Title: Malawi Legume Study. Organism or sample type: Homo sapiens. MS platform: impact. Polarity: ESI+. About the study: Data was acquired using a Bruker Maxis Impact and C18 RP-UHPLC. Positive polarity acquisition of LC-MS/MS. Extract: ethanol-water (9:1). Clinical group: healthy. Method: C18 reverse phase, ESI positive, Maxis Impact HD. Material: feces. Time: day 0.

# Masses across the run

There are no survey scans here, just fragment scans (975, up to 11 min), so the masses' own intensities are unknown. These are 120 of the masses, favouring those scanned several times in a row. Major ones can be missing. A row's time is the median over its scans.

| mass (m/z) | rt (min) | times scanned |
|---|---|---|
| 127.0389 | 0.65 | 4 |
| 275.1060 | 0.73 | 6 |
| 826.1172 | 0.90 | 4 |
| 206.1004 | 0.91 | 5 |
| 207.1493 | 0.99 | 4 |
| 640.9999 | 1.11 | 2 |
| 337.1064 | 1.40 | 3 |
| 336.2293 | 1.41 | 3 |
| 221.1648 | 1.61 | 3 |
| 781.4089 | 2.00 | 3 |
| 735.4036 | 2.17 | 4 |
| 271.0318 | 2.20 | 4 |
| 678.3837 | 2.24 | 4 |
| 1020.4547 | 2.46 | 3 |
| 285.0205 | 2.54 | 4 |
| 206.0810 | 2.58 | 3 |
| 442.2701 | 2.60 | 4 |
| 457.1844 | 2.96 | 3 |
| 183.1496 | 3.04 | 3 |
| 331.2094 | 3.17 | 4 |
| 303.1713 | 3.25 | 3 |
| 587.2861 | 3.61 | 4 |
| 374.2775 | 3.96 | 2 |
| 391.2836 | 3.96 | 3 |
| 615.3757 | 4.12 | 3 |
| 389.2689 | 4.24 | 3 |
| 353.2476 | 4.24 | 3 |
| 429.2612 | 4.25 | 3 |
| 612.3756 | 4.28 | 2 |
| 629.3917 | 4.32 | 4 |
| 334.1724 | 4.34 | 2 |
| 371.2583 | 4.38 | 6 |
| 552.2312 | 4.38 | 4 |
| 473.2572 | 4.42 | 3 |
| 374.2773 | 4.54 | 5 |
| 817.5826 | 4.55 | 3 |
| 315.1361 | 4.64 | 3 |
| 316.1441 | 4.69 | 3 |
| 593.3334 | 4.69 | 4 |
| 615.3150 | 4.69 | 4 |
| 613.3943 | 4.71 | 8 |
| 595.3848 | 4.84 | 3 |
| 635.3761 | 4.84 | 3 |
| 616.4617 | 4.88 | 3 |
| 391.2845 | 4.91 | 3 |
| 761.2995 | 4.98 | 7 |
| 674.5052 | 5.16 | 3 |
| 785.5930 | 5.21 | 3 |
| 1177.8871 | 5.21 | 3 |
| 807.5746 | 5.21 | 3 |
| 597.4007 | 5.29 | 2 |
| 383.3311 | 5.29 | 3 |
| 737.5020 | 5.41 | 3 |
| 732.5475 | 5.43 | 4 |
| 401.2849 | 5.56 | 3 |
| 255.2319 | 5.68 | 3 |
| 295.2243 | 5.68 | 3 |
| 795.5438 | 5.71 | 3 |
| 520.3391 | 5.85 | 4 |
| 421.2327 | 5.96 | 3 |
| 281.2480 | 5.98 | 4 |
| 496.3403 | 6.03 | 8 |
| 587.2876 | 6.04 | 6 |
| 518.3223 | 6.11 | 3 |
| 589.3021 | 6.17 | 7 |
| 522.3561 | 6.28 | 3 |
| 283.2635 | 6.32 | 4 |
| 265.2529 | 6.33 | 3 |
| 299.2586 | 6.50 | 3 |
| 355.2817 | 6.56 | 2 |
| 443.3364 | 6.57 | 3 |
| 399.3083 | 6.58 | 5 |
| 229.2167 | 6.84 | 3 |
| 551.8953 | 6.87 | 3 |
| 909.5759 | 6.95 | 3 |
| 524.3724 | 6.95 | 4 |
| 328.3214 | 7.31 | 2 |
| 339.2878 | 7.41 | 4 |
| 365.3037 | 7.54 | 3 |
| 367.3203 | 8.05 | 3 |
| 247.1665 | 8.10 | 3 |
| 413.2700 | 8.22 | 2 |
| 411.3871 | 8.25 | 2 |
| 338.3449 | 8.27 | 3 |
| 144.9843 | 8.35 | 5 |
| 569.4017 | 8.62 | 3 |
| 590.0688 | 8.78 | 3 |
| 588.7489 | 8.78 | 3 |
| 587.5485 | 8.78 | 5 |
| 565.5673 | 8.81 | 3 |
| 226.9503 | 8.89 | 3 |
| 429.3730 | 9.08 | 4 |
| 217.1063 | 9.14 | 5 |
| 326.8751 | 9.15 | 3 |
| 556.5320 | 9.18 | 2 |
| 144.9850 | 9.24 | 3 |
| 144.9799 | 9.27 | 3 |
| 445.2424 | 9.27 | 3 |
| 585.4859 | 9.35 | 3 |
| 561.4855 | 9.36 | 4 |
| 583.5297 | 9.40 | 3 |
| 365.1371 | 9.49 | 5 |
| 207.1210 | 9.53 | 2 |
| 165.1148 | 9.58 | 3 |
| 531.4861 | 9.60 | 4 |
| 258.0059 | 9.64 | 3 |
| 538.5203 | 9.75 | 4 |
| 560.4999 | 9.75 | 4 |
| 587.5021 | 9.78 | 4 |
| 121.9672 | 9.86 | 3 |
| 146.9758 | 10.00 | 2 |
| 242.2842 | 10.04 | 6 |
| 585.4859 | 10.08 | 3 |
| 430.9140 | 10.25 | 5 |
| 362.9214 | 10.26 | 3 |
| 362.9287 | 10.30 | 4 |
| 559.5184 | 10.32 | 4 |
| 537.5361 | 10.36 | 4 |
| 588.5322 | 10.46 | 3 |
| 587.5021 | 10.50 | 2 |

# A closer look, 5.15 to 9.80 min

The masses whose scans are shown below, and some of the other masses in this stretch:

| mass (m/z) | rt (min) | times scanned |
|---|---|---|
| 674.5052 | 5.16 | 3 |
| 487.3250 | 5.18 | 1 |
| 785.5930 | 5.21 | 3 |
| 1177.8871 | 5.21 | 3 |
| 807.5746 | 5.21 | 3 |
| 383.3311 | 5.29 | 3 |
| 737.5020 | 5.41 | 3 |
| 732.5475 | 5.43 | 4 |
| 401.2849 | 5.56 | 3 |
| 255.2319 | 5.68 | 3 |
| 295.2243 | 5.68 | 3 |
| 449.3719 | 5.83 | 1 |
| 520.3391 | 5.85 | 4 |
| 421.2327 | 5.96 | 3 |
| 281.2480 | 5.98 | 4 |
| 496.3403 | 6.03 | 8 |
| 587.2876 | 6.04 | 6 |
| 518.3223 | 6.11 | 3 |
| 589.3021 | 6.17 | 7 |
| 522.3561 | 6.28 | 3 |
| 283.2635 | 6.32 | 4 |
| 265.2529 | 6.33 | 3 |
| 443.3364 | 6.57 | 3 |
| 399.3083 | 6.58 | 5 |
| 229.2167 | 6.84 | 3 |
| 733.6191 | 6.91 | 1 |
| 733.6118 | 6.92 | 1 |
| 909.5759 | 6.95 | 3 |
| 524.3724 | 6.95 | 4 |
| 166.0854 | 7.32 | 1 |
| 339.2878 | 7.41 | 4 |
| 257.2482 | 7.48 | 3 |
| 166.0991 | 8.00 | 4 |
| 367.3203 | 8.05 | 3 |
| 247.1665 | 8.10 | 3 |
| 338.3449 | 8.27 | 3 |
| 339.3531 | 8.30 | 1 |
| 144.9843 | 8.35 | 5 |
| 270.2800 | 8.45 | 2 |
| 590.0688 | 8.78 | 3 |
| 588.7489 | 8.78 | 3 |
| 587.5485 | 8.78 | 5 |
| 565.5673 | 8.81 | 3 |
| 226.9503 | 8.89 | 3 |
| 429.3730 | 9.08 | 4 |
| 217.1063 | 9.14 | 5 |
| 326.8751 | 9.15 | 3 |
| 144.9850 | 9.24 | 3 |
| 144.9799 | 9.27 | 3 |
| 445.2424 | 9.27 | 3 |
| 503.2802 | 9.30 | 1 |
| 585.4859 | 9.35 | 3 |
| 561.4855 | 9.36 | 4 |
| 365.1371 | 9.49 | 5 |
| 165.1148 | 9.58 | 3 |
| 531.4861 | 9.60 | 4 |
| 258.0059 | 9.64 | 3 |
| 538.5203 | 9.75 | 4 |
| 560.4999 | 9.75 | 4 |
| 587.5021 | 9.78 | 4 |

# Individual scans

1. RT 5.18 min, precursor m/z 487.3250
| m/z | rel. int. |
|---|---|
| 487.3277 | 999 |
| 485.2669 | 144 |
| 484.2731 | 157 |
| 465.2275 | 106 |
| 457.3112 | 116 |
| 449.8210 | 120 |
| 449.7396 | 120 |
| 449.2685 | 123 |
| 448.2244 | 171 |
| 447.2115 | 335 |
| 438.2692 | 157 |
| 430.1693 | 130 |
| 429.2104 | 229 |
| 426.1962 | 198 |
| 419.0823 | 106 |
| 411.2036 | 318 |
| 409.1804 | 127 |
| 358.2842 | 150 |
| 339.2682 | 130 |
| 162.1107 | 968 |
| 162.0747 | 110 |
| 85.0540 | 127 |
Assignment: No confident formula. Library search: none.

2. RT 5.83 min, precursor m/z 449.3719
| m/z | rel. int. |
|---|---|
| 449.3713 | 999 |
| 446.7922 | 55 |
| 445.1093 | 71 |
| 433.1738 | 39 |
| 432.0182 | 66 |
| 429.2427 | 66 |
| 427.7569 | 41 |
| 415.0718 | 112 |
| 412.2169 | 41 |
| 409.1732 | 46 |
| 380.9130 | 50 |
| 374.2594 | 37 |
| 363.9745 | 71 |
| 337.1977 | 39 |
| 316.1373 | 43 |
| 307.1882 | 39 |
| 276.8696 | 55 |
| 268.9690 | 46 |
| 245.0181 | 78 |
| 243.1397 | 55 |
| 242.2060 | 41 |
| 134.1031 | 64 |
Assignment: Composition C25H50N2NaO3+; not identified further. This ion alone may not settle the call.

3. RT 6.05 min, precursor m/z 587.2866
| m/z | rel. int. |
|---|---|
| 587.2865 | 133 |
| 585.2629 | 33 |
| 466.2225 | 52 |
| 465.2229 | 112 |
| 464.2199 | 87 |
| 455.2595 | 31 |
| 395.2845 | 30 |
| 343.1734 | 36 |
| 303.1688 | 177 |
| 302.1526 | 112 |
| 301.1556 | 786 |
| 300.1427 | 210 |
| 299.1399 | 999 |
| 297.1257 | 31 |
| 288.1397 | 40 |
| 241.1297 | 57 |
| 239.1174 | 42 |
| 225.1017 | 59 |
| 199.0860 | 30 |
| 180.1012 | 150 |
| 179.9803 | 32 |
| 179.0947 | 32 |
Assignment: Assigned ions: 301.1556 C17H21N2O3+, 299.1399 C17H19N2O3+, 225.1017 C14H13N2O+, 180.1012 C10H14NO2+. Likely formula C33H38N4O6 ([M+H]+, ion C33H39N4O6+). Class: Tetrapyrroles and derivatives.

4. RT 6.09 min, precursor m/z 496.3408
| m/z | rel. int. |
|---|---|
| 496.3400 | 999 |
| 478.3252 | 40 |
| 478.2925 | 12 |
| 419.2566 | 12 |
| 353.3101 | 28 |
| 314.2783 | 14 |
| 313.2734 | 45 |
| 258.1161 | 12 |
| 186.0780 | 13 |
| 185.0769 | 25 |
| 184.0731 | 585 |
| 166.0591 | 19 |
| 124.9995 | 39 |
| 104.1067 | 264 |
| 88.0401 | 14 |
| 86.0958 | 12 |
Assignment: Fragments: 313.2734 C19H37O3+, 184.0731 C5H15NO4P+, 104.1067 C5H14NO+. Fragments are those of a lysophosphatidylcholine. Mass fits LPC 16:0, C24H50NO7P, as [M+H]+.

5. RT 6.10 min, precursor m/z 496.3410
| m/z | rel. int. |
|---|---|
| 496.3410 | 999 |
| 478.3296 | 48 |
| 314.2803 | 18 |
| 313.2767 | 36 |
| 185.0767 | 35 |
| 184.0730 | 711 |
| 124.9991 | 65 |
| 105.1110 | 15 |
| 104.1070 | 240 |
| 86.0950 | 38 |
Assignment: Peaks explained: 478.3296 C24H49NO6P+, 184.0730 C5H15NO4P+, 124.9991 C2H6O4P+, 104.1070 C5H14NO+. [M+H]+ of LPC 16:0, C24H50NO7P (rule-based lipid annotation). Branching and the place of the chain on the backbone are not determined.

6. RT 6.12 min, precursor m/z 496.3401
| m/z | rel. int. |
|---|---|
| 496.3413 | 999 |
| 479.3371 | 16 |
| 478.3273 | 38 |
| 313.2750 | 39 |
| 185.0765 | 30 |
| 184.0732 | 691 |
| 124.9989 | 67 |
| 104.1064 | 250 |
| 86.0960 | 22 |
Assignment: Fragment formulas: 478.3273 C24H49NO6P+, 184.0732 C5H15NO4P+, 124.9989 C2H6O4P+, 104.1064 C5H14NO+. LPC 16:0, C24H50NO7P, [M+H]+; lysophosphatidylcholine by its class-specific fragments.

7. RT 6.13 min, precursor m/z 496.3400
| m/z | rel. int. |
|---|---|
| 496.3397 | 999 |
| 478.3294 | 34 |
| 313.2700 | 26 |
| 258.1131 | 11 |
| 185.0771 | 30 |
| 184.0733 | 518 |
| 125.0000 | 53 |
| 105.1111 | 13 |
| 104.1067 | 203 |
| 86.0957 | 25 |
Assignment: Fragment formulas: 478.3294 C24H49NO6P+, 184.0733 C5H15NO4P+, 125.0000 C2H6O4P+, 104.1067 C5H14NO+. Fragments are those of a lysophosphatidylcholine. Mass fits LPC 16:0, C24H50NO7P, as [M+H]+. Branching and the place of the chain on the backbone are not determined.

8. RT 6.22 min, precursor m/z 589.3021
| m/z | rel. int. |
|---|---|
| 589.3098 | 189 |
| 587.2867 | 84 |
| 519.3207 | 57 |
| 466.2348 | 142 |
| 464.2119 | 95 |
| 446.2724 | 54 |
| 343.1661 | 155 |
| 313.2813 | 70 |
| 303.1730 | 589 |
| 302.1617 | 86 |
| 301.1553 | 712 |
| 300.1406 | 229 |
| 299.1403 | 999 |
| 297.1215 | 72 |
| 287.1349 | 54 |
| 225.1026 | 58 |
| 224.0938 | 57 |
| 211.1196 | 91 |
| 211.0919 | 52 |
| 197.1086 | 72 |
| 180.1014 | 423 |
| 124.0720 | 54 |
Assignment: Fragments: 343.1661 C19H23N2O4+, 301.1553 C17H21N2O3+, 211.1196 C9H15N4O2+, 180.1014 C10H14NO2+. Likely formula C33H40N4O6 ([M+H]+, ion C33H41N4O6+). Class: Tetrapyrroles and derivatives.

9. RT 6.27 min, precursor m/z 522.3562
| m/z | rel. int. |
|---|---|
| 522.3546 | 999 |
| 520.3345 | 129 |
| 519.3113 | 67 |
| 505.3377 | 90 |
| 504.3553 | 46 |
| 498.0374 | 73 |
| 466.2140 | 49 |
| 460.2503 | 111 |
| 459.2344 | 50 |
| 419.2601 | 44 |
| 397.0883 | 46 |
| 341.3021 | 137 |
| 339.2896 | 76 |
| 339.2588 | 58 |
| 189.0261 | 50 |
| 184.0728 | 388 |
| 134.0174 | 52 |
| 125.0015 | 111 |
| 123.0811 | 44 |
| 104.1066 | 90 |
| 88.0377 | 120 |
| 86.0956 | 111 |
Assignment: Fragment formulas: 339.2896 C21H39O3+, 184.0728 C5H15NO4P+, 123.0811 C8H11O+, 104.1066 C5H14NO+, 86.0956 C5H12N+. lysophosphatidylcholine; LPC 18:1; C26H52NO7P; [M+H]+.

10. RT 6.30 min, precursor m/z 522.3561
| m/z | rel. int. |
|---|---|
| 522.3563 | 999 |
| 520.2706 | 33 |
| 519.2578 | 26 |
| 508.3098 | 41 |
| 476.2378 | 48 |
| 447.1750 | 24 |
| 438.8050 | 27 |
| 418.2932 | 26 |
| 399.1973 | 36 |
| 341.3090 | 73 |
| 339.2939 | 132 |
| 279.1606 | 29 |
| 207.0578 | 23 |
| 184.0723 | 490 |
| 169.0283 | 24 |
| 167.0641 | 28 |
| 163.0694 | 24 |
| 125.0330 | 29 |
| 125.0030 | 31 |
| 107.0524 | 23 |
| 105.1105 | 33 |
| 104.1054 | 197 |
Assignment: Fragment formulas: 418.2932 C25H40NO4+, 184.0723 C5H15NO4P+. Composition C26H53NO7P+; not identified further. Class: Glycerophospholipids.

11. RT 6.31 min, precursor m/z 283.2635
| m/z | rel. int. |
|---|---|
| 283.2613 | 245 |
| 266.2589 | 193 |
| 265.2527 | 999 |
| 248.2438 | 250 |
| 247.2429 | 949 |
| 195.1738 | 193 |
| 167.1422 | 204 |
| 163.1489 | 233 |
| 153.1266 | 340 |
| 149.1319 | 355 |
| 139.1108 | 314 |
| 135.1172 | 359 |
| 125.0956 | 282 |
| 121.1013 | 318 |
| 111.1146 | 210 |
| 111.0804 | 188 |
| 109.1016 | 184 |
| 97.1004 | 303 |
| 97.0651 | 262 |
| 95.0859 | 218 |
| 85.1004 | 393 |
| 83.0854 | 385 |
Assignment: Assigned ions: 265.2527 C18H33O+, 247.2429 C18H31+, 149.1319 C11H17+, 135.1172 C10H15+, 85.1004 C6H13+, 83.0854 C6H11+. Composition C18H35O2+; not identified further.

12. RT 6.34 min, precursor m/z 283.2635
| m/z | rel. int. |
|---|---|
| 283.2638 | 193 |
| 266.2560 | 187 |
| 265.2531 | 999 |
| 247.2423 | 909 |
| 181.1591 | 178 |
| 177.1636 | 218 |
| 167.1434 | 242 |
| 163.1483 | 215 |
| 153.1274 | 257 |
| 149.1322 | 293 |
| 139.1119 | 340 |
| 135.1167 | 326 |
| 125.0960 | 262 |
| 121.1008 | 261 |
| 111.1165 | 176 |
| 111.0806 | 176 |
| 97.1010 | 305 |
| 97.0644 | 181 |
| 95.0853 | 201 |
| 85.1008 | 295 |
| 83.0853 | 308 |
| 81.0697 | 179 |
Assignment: Assigned product ions: 265.2531 C18H33O+, 247.2423 C18H31+, 139.1119 C9H15O+, 135.1167 C10H15+. Composition C18H35O2+; not identified further.

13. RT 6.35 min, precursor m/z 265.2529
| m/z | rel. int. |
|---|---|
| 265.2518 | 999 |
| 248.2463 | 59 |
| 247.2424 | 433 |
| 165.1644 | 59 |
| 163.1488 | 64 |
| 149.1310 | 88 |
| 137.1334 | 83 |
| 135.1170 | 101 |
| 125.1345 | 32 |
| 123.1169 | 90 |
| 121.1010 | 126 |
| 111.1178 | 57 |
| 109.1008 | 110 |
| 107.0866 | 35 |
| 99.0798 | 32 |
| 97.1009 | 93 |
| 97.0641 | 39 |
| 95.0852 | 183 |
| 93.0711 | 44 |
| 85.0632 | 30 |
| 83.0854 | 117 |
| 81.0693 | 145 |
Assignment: Assigned ions: 247.2424 C18H31+, 95.0852 C7H11+. Composition C18H33O+; not identified further. Class: Fatty Acyls.

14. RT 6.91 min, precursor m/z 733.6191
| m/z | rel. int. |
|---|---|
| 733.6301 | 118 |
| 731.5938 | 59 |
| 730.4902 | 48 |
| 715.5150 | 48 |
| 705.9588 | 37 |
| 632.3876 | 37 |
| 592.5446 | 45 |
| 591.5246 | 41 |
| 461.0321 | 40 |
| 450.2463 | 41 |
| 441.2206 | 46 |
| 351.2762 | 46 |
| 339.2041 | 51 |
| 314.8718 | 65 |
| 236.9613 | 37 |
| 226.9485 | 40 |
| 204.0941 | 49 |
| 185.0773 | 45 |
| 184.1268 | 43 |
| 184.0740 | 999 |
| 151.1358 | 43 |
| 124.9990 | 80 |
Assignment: Lipid: SM 36:0;O2 (C41H85N2O6P, [M+H]+).

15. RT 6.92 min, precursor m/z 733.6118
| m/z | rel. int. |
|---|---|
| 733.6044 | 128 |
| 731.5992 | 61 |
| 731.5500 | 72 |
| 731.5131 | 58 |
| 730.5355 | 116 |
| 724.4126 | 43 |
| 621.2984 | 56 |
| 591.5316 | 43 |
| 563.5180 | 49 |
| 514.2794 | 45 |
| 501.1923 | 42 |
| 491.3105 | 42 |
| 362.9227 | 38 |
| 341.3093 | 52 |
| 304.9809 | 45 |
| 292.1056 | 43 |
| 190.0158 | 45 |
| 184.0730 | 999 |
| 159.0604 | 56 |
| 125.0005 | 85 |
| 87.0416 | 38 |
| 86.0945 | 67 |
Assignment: Tentative composition C41H84N2O6P+. What was isolated is the M+2 isotope of that ion.

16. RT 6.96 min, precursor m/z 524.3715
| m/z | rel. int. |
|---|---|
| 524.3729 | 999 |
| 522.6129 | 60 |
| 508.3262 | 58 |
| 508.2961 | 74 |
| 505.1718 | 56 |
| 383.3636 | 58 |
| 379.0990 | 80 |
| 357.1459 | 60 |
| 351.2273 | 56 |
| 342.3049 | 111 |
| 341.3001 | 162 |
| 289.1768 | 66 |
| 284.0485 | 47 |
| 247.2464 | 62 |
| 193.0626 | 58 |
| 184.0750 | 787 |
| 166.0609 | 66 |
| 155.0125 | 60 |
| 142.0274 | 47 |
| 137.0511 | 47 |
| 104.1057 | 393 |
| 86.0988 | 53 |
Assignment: Composition C26H55NO7P+; not identified further. Class: Glycerophospholipids.

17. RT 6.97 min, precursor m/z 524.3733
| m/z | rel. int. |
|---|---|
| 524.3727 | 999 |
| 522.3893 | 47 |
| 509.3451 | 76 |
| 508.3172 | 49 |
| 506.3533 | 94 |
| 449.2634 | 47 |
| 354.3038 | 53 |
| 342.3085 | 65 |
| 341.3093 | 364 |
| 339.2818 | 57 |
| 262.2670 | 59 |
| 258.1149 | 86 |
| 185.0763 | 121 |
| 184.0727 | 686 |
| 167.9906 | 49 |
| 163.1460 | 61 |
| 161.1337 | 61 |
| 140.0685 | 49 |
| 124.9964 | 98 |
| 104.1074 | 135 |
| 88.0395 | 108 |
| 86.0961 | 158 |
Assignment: Peaks explained: 184.0727 C5H15NO4P+, 104.1074 C5H14NO+, 88.0395 C3H6NO2+, 86.0961 C5H12N+. lysophosphatidylcholine; LPC 18:0; C26H54NO7P; [M+H]+.

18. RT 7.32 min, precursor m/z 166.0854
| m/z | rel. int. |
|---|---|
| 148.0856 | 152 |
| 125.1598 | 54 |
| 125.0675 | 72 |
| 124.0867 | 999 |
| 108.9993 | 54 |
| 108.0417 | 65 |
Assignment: Tentative composition C9H12NO2+. This scan alone may not settle the call. Some main peaks are unassigned, so the spectrum may be mixed.

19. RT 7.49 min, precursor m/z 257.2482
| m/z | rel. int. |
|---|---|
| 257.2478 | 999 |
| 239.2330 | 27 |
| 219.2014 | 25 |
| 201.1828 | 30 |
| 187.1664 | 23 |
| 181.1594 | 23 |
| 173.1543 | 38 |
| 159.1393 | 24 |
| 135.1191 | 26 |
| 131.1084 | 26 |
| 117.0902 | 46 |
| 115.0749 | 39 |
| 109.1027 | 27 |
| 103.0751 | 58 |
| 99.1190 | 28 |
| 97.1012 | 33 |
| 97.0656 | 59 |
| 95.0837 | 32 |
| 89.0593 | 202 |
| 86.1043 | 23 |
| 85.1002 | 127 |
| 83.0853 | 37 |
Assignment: Assigned product ions: 97.0656 C6H9O+, 85.1002 C6H13+. Composition C16H33O2+; not identified further. Class: Fatty Acyls.
Ranked candidates for C16H32O2 [M+H]+: Methyl pentadecanoate, CCCCCCCCCCCCCCC(=O)OC, p=0.15; Palmitic acid, CCCCCCCCCCCCCCCC(=O)O, p=0.08; Ethyl myristate, CCCCCCCCCCCCCC(=O)OCC, p=0.04; other, p=0.73

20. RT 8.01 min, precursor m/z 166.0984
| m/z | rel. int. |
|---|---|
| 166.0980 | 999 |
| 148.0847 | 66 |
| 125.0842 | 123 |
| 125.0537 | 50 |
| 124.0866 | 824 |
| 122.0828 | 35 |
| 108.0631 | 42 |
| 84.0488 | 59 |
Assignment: Likely formula C8H11N3O ([M+H]+, ion C8H12N3O+). Class: Organonitrogen compounds.
Ranked candidates for C8H11N3O [M+H]+: N-(4,6-dimethylpyrimidin-2-yl)acetamide, CC(=O)Nc1nc(C)cc(C)n1, p=0.05; N-(2,5-dimethylpyrimidin-4-yl)acetamide, CC(=O)Nc1nc(C)ncc1C (in silico), p=0.05; other, p=0.90

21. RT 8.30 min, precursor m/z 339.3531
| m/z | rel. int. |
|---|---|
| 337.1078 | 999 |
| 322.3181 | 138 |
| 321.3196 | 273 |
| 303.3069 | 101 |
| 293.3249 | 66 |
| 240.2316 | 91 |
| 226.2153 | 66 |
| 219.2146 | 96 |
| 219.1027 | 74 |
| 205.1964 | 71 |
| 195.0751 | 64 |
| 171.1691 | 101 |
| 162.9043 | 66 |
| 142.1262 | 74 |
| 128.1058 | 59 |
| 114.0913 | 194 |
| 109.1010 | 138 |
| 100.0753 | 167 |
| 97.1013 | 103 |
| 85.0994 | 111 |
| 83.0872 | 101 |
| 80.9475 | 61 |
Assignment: Fragments with one fitting formula: 114.0913 C6H12NO+, 109.1010 C8H13+, 97.1013 C7H13+. No confident formula. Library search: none.

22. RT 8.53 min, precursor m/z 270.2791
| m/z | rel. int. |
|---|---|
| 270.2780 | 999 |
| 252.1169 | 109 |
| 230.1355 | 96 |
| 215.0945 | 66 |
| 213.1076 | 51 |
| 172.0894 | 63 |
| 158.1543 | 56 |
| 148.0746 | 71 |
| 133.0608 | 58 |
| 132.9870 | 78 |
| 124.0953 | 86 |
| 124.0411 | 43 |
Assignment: Tentative composition C17H36NO+.

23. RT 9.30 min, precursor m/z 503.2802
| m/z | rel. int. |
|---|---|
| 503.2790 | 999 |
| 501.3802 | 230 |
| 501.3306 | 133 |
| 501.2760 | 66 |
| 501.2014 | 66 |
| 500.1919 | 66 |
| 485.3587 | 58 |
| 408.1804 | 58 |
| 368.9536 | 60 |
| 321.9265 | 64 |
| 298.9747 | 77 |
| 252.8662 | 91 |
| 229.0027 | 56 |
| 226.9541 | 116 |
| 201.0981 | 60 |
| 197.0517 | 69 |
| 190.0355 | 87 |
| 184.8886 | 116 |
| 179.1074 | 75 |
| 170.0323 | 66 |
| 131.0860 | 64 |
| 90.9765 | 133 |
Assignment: Fragments with one fitting formula: 131.0860 C10H11+. No confident formula. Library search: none.

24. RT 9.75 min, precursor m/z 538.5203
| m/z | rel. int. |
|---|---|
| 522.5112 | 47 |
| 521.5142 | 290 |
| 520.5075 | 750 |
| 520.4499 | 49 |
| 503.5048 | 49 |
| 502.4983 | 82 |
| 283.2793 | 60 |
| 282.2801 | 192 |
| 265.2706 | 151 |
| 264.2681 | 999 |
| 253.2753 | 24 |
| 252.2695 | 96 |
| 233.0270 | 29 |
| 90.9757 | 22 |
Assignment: Fragments: 520.5075 C34H66NO2+, 502.4983 C34H64NO+, 282.2801 C18H36NO+, 264.2681 C18H34N+, 252.2695 C17H34N+. Fragments are those of a ceramide. Mass fits Cer 18:1;O2/16:0, C34H67NO3, as [M+H]+.

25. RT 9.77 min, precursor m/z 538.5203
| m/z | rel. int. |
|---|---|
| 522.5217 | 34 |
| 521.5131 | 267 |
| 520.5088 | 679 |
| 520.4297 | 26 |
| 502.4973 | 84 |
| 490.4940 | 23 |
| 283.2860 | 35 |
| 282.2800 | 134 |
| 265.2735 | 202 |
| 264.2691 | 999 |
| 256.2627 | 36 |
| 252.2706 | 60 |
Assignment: Peaks explained: 520.5088 C34H66NO2+, 264.2691 C18H34N+. [M+H]+ of Cer 18:1;O2/16:0, C34H67NO3 (rule-based lipid annotation).

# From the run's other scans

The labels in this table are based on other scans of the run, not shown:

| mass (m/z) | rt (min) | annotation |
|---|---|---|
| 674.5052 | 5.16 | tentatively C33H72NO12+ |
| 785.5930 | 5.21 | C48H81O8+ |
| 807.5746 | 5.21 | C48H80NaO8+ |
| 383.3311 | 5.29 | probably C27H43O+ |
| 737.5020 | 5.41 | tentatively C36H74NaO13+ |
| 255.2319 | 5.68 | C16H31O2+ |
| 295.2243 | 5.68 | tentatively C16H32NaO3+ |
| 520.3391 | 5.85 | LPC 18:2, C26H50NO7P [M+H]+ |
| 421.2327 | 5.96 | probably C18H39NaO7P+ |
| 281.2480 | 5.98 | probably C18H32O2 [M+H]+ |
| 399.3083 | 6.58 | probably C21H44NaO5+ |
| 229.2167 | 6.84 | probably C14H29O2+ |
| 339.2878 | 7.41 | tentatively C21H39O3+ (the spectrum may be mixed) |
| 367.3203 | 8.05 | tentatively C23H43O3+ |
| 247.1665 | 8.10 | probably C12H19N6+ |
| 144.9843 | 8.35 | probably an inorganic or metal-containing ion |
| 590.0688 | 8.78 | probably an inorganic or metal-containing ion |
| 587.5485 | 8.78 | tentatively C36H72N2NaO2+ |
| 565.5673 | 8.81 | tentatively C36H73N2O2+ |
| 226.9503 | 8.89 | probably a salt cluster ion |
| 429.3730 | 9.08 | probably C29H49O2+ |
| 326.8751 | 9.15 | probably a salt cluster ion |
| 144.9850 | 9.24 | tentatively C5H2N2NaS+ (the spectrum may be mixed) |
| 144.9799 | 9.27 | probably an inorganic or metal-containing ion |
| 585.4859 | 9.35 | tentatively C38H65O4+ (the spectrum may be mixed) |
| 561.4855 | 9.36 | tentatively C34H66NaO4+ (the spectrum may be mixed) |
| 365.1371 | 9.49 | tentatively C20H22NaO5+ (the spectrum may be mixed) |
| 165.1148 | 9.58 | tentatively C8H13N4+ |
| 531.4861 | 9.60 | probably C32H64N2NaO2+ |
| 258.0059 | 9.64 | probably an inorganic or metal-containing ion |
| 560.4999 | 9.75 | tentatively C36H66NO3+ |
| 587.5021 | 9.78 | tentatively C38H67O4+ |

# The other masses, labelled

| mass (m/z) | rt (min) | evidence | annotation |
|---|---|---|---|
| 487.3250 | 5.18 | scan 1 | unlabelled |
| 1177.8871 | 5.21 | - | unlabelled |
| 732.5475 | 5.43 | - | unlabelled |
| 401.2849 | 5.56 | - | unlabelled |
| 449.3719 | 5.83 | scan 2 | probably C25H50N2NaO3+ |
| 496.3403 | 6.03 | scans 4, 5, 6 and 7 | LPC 16:0, C24H50NO7P [M+H]+ |
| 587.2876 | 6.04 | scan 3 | probably C33H38N4O6 [M+H]+ |
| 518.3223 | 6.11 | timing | probably [M+Na]+ of the molecule that gives 496.3403 (LPC 16:0) |
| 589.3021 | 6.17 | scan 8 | probably C33H40N4O6 [M+H]+ |
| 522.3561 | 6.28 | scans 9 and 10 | LPC 18:1, C26H52NO7P [M+H]+ |
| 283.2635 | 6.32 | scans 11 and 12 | C18H35O2+ |
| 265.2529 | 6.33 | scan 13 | C18H33O+ |
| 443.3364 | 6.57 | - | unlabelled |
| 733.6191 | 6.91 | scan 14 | SM 36:0;O2, C41H85N2O6P [M+H]+ |
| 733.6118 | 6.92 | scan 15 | perhaps an isotope peak of C41H84N2O6P+ |
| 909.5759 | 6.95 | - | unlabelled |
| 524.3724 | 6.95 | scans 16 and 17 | LPC 18:0, C26H54NO7P [M+H]+ |
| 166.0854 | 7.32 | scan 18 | tentatively C9H12NO2+ (the spectrum may be mixed) |
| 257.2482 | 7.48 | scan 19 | C16H33O2+ |
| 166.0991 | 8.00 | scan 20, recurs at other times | probably C8H11N3O [M+H]+ (perhaps background, or a peak's tail) |
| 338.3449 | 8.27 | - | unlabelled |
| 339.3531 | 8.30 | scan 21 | unlabelled |
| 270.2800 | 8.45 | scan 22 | tentatively C17H36NO+ |
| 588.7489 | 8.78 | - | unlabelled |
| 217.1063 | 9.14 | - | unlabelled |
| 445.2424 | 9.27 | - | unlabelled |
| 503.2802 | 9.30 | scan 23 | unlabelled |
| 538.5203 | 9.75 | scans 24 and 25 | Cer 18:1;O2/16:0, C34H67NO3 [M+H]+ |

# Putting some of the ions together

- At 6.03 min, 2 masses probably come from one molecule, LPC 16:0 (C24H50NO7P): 496.3403 [M+H]+ and 518.3223 [M+Na]+.